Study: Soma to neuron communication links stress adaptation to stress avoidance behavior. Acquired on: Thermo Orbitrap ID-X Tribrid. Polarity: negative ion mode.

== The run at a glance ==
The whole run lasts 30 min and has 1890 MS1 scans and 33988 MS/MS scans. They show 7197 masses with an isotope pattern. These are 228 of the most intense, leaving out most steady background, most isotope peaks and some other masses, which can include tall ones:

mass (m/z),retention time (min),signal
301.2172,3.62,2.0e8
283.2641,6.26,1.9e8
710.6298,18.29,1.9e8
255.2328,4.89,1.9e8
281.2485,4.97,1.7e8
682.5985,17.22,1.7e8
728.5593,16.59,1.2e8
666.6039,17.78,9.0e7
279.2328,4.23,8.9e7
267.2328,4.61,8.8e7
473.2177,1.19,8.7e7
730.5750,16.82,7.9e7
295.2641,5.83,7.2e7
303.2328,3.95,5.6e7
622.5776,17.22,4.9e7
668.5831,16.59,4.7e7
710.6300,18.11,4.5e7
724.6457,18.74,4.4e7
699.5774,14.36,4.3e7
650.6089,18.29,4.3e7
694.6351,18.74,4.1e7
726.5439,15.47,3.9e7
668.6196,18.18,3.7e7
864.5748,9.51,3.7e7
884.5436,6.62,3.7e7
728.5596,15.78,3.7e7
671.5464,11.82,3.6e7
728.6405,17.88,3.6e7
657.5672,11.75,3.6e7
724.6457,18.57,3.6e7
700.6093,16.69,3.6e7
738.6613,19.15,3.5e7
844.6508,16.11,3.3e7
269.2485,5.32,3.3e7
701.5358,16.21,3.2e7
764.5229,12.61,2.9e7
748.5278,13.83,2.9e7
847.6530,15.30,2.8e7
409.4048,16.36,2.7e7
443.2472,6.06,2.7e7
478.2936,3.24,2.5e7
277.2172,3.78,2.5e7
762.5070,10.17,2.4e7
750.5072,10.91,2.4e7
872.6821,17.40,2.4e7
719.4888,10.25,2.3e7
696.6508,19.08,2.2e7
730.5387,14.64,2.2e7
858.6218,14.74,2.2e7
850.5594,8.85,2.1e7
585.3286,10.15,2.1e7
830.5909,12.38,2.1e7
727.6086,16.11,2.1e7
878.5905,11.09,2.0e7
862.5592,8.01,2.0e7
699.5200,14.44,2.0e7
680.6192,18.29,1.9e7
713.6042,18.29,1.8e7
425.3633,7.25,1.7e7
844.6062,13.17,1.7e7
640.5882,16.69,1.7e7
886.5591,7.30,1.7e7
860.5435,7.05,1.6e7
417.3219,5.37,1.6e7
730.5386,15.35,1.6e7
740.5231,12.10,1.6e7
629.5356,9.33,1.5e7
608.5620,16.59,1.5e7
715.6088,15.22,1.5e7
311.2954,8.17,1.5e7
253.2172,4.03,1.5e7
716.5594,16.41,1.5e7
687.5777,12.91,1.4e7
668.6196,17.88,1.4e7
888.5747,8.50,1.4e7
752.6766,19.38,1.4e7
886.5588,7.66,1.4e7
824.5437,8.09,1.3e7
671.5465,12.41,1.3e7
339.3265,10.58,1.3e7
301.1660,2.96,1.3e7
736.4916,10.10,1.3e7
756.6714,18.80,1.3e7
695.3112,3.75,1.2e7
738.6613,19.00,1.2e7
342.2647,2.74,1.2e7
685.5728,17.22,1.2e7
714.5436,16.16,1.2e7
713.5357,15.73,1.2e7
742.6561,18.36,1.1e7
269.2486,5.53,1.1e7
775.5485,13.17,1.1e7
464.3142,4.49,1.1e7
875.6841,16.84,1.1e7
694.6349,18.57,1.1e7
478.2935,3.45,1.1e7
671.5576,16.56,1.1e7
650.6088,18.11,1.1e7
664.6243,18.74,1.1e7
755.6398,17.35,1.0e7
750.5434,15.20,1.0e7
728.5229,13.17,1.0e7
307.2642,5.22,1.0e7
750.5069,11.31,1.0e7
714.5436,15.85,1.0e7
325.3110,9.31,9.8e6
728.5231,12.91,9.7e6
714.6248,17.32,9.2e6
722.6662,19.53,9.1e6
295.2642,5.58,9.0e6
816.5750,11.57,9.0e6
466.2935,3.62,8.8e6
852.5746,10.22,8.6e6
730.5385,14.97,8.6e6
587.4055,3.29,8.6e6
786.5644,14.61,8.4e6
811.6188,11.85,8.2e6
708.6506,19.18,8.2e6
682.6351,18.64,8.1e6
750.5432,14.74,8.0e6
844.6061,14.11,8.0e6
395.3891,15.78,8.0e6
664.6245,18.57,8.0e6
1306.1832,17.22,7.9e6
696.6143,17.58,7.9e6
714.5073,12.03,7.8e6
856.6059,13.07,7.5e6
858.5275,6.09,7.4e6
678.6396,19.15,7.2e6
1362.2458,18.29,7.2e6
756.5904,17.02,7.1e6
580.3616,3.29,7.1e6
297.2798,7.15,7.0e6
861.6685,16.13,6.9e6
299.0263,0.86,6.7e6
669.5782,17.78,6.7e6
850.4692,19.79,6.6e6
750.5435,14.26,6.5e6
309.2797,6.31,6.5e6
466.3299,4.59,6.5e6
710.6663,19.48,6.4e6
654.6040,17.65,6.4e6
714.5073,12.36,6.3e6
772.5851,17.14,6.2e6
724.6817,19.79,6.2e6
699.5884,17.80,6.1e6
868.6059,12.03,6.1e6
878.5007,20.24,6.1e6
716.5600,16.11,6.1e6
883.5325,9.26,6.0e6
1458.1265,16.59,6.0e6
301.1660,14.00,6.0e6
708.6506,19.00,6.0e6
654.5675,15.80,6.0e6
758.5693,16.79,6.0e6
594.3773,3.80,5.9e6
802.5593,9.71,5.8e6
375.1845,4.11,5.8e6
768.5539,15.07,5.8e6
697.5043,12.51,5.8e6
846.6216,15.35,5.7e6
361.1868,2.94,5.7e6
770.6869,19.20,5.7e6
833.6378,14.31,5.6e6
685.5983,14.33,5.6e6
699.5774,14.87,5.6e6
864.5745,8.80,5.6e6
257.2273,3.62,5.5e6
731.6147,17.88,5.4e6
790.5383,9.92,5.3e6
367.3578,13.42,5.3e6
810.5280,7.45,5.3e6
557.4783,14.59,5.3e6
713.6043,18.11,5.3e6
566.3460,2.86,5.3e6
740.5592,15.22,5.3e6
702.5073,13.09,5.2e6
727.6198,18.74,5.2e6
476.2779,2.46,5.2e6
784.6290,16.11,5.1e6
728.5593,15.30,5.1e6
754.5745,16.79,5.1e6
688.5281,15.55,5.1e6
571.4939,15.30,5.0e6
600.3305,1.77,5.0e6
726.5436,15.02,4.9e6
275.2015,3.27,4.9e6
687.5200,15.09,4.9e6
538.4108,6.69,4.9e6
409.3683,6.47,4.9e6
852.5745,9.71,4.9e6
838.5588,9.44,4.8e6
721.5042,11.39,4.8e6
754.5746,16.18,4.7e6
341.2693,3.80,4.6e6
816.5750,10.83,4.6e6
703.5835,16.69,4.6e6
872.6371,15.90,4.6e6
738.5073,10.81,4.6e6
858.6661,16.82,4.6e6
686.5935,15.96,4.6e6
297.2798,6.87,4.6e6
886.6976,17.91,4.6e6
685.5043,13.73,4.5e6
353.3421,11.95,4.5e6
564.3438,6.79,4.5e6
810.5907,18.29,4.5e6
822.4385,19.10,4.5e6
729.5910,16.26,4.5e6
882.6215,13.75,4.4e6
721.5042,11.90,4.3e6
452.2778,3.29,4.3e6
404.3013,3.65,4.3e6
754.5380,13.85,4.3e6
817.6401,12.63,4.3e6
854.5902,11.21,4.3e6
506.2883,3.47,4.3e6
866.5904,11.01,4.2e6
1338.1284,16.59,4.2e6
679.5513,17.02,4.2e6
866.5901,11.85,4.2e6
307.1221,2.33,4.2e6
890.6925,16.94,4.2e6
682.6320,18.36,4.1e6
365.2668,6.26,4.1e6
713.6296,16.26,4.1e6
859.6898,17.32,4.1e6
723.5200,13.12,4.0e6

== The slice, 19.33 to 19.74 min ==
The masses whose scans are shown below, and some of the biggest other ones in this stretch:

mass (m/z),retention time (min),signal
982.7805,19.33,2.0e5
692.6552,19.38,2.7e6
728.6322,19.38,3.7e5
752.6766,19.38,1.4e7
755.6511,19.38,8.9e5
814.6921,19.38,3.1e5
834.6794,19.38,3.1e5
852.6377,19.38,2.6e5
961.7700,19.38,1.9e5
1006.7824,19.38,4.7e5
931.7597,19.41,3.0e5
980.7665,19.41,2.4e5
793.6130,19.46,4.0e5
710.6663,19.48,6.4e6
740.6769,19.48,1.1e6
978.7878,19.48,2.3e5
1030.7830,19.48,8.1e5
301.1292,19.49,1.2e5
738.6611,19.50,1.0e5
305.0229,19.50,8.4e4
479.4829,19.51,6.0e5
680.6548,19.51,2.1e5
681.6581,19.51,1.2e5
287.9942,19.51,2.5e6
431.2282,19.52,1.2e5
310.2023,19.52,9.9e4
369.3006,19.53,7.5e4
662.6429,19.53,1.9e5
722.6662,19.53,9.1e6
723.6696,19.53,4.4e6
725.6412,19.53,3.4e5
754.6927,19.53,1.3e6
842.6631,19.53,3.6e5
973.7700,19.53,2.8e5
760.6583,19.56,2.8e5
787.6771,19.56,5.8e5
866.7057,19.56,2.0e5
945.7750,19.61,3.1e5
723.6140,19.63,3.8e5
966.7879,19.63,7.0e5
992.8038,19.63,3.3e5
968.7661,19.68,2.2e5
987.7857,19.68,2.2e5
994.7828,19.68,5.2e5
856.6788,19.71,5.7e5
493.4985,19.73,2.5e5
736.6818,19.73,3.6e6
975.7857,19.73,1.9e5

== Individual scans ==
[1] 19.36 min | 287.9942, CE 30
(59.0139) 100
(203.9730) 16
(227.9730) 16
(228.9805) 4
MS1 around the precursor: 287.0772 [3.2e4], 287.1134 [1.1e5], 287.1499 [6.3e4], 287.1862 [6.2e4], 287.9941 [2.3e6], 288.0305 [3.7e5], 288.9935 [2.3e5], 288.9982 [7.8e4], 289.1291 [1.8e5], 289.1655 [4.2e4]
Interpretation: Mass differences fit C2H4O2 to 227.9730. Formula candidates: C8H8N3O5P2-, score 0.67. Top candidate: [M-H]- of C8H9N3O5P2. If C8H8N3O5P2-: assigned product ions: 227.9730 C6H4N3O3P2-, 203.9730 C4H4N3O3P2-, 59.0139 C2H3O2-. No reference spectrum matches.

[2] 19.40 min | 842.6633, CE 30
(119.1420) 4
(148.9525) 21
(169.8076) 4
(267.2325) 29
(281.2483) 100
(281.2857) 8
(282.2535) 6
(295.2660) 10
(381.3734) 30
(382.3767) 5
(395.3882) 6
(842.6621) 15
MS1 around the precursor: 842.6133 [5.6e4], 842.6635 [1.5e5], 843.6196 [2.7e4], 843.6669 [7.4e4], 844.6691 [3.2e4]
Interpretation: Ion C48H93NO8P-, likely [M-H]- of C48H94NO8P; structure open. Estimated probability 0.88. Class: Glycerophospholipids.
Fragment ions:
- 842.6621 precursor
- 395.3882 C26H51O2-
- 381.3734 C25H49O2-
- 281.2857 C19H37O-
- 281.2483 C18H33O2-
- 267.2325 C17H31O2-
- 148.9525 C2NO5P-•

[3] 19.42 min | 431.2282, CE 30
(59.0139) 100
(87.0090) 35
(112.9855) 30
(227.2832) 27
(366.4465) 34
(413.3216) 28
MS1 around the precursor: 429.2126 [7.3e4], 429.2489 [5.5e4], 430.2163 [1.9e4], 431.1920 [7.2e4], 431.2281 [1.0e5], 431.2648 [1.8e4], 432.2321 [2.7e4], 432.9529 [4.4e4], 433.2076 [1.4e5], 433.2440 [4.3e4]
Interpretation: Ion formula C21H35O9-; adduct and structure open. A better scan would help confirm this. Estimated probability 0.96.
Fragment ions:
- 87.0090 C3H3O3-
- 59.0139 C2H3O2-

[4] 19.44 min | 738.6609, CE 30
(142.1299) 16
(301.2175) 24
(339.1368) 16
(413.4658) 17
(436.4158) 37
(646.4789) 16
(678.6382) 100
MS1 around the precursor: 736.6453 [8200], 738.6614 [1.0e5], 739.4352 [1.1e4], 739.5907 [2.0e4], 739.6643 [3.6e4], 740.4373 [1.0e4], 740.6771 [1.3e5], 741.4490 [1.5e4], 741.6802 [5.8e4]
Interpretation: Ion formula probably C45H88NO6-.

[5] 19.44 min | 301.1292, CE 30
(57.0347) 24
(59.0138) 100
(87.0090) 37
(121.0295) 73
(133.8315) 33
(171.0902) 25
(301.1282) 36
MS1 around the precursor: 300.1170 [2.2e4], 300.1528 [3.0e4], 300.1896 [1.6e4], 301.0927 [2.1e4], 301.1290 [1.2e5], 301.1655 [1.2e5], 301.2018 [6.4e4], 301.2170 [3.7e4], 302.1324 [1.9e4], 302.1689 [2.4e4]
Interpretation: Ion formula probably C14H21O7-. Estimated probability 0.68. The spectrum may be mixed.
Fragment ions:
- 301.1282 precursor
- 121.0295 C7H5O2-
- 87.0090 C3H3O3-
- 59.0138 C2H3O2-
- 57.0347 C3H5O-

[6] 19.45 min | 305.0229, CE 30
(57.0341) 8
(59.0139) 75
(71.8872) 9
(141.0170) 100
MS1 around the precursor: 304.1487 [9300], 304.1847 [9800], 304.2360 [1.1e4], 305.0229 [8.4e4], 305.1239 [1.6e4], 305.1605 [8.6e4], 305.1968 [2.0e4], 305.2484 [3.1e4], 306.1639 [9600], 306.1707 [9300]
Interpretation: Likely salt cluster ion: C8H12O8Na3-. Estimated probability 0.97. The spectrum may be mixed.

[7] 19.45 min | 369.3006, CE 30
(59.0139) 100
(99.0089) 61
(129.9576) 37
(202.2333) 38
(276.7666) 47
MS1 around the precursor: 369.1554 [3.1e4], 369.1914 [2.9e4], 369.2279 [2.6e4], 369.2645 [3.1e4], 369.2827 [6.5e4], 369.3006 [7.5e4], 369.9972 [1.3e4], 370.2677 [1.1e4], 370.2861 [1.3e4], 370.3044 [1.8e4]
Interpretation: Ion formula C22H41O4-; adduct and structure open. Estimated probability 0.98.
Fragment ions:
- 99.0089 C4H3O3-
- 59.0139 C2H3O2-

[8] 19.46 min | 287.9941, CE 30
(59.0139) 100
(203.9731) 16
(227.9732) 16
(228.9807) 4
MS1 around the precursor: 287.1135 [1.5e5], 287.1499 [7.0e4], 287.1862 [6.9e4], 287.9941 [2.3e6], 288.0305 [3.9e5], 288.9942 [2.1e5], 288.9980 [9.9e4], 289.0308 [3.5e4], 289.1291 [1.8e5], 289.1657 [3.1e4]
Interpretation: Mass differences fit C2H4O2 to 227.9732. Formula candidates: C8H8N3O5P2-, score 0.55. Top candidate: [M-H]- of C8H9N3O5P2. If C8H8N3O5P2-: assigned ions: 227.9732 C6H4N3O3P2-, 203.9731 C4H4N3O3P2-, 59.0139 C2H3O2-. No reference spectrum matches.

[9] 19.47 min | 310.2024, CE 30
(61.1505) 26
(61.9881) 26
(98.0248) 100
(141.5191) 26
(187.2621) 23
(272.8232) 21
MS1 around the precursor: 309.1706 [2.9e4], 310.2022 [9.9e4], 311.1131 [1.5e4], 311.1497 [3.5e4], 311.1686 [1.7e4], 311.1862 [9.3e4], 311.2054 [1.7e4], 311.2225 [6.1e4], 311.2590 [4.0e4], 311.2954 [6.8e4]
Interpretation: Ion formula probably C17H28NO4-. A better scan would help confirm this. Estimated probability 0.84.
Fragment ions:
- 98.0248 C4H4NO2-

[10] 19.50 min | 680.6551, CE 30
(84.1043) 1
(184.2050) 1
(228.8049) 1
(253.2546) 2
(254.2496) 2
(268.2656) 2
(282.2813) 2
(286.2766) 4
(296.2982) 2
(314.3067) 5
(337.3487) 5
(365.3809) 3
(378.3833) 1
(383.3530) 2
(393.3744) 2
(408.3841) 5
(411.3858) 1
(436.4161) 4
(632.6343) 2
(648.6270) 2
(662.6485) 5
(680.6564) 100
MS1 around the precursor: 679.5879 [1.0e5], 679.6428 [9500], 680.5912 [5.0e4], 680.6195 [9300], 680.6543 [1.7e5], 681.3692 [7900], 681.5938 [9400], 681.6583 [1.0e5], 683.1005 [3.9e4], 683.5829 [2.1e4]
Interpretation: Ion C43H86NO4-, likely [M-H]- of C43H87NO4; structure open.

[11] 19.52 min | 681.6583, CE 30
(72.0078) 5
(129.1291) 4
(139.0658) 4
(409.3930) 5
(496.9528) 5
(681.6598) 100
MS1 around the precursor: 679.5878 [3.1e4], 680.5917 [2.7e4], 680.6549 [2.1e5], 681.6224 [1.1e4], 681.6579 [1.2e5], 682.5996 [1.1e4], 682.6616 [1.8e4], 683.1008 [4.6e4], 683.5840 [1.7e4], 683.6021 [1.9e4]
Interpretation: Ion formula C43H86NO4-; adduct and structure open. What was isolated is the M+1 isotope of that ion.

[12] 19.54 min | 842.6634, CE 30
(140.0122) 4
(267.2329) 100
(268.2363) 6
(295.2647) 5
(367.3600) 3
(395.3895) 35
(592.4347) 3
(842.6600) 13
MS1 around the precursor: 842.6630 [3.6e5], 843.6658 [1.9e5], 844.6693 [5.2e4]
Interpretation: PE 17:1_26:0, C48H94NO8P, [M-H]-; phosphatidylethanolamine by its class-specific fragments.
Fragment ions:
- 842.6600 precursor
- 395.3895 C26H51O2-
- 295.2647 C19H35O2-
- 267.2329 C17H31O2-
- 140.0122 C2H7NO4P-

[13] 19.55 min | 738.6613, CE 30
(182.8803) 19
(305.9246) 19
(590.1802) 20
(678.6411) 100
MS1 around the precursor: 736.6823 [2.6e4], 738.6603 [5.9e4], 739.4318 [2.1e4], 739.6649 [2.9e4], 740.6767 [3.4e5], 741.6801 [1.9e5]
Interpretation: Ion formula C45H88NO6-; adduct and structure open. Estimated probability 0.98. Class: Sphingolipids.
Fragment ions:
- 678.6411 C43H84NO4-

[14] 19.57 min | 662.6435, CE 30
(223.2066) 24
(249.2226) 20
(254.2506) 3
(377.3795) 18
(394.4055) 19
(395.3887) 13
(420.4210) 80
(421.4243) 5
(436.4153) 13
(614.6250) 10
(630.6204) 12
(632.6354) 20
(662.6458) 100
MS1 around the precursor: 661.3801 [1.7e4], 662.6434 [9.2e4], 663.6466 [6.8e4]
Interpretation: Ion C43H84NO3-, likely [M-H]- of C43H85NO3; structure open. Estimated probability 0.96. Class: Sphingolipids.
Fragment ions:
- 662.6458 precursor
- 632.6354 C42H82NO2-
- 630.6204 C42H80NO2-
- 614.6250 C42H80NO-
- 436.4153 C28H54NO2-
- 420.4210 C28H54NO-
- 395.3887 C26H51O2-
- 394.4055 C26H52NO-
- 377.3795 C26H49O-
- 249.2226 C17H29O-
- 223.2066 C15H27O-

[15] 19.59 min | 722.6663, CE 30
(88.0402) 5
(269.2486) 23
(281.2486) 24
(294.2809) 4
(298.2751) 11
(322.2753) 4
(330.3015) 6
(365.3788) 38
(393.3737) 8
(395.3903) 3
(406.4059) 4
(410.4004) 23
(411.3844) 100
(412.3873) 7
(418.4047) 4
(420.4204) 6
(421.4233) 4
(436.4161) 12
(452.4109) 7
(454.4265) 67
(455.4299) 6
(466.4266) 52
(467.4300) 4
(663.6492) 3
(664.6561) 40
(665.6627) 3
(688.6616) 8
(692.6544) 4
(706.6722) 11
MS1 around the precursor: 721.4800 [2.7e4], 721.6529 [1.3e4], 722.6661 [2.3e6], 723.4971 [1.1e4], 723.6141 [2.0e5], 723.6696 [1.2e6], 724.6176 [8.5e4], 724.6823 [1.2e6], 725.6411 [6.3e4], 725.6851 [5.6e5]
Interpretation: [M-H]- of Cer 45:1;O4, C45H89NO5. Estimated probability 0.91.
Fragment ions:
- 466.4266 C29H56NO3-
- 454.4265 C28H56NO3-
- 452.4109 C28H54NO3-
- 436.4161 C28H54NO2-
- 420.4204 C28H54NO-
- 411.3844 C26H51O3-
- 410.4004 C26H52NO2-
- 406.4059 C27H52NO-
- 393.3737 C26H49O2-
- 365.3788 C25H49O-
- 330.3015 C19H40NO3-
- 298.2751 C18H36NO2-
- 281.2486 C18H33O2-
- 269.2486 C17H33O2-
- 88.0402 C3H6NO2-

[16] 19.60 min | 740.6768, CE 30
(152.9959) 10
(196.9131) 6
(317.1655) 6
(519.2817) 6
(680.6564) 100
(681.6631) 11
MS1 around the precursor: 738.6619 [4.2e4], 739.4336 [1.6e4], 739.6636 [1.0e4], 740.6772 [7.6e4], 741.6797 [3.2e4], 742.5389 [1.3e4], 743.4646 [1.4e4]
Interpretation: Tentatively the lipid Cer 43:0;O3 (C43H87NO4, [M+CH3COO]-). Estimated probability 0.64.
Fragment ions:
- 680.6564 C43H86NO4-

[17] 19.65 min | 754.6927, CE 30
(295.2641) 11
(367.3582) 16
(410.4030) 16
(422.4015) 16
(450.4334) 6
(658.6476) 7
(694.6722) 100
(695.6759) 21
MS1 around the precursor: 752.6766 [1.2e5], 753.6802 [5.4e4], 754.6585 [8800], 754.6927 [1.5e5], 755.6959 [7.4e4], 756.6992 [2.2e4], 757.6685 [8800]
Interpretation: [M+CH3COO]- of Cer 44:0;O3, C44H89NO4. Estimated probability 0.95.
Fragment ions:
- 694.6722 C44H88NO4-
- 422.4015 C27H52NO2-
- 367.3582 C24H47O2-
- 295.2641 C19H35O2-

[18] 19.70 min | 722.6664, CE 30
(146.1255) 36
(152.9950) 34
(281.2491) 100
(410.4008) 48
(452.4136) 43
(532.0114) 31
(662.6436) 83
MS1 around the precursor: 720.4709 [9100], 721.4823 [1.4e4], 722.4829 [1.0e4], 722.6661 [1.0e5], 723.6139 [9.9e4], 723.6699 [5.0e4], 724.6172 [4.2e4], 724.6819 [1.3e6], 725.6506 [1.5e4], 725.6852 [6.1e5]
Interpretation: Ion formula probably C45H88NO5-. Estimated probability 0.82.
Fragment ions:
- 662.6436 C43H84NO3-
- 410.4008 C26H52NO2-
- 281.2491 C18H33O2-

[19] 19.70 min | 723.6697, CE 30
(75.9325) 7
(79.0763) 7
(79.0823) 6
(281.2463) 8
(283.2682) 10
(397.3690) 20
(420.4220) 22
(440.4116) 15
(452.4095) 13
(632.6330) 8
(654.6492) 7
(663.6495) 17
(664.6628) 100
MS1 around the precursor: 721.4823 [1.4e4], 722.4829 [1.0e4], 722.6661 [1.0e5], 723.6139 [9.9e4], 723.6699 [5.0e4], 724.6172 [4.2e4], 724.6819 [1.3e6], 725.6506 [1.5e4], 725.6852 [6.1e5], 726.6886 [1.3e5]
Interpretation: Tentatively the lipid Cer 43:1;O2 (C43H85NO3, [M+CH3COO]-). What was isolated is the M+1 isotope of that ion. Estimated probability 0.61. The spectrum may be mixed.

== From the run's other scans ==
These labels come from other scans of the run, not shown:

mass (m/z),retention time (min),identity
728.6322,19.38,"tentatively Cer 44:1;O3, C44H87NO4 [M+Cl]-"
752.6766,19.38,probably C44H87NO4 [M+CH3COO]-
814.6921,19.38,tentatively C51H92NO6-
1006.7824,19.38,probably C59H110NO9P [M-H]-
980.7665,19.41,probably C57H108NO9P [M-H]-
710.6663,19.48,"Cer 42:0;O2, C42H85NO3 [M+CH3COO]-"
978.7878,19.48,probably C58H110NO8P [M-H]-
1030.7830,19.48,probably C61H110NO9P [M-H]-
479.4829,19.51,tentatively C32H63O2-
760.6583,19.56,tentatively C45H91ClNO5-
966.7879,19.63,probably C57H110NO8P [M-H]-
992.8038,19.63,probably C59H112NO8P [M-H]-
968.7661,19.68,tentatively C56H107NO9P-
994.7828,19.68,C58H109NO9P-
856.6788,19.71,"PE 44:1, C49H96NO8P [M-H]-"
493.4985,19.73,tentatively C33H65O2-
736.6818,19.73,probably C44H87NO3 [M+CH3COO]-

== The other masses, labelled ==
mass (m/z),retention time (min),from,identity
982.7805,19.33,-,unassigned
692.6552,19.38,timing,probably [M-H]- of the molecule that gives 728.6322 (tentatively Cer 44:1;O3)
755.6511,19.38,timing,probably [M+NO3]- of the molecule that gives 728.6322 (tentatively Cer 44:1;O3)
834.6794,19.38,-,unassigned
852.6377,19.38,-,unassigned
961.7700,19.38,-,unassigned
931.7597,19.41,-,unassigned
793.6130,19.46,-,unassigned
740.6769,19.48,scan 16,"tentatively Cer 43:0;O3, C43H87NO4 [M+CH3COO]-"
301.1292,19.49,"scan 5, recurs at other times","tentatively C14H21O7- (the spectrum may be mixed) (perhaps background, or a peak's tail)"
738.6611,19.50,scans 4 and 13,tentatively C45H88NO6-
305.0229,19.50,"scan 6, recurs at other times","probably a salt cluster ion (perhaps background, or a peak's tail)"
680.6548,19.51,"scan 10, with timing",probably [M-H]- of the molecule that gives 740.6769 (tentatively Cer 43:0;O3)
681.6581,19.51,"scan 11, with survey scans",probably an isotope peak of 680.6548
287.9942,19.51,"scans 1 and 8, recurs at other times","unassigned (perhaps background, or a peak's tail)"
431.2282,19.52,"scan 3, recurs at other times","probably C21H35O9- (perhaps background, or a peak's tail)"
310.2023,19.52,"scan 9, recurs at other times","tentatively C17H28NO4- (perhaps background, or a peak's tail)"
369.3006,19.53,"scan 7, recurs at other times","C22H41O4- (perhaps background, or a peak's tail)"
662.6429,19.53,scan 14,probably C43H85NO3 [M-H]-
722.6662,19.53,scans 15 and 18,"Cer 45:1;O4, C45H89NO5 [M-H]-"
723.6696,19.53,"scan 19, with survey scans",probably an isotope peak of 722.6662
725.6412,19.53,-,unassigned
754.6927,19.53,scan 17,"Cer 44:0;O3, C44H89NO4 [M+CH3COO]-"
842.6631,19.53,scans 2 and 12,"PE 17:1_26:0, C48H94NO8P [M-H]-"
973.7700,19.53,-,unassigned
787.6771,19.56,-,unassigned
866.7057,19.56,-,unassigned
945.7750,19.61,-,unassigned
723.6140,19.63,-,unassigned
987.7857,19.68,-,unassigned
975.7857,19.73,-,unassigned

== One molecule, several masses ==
- At 19.38 min, 3 masses probably come from one molecule, tentatively Cer 44:1;O3 (C44H87NO4): 728.6322 [M+Cl]-, 692.6552 [M-H]- and 755.6511 [M+NO3]-.
- At 19.48 min, 2 masses probably come from one molecule, tentatively Cer 43:0;O3 (C43H87NO4): 740.6769 [M+CH3COO]- and 680.6548 [M-H]-.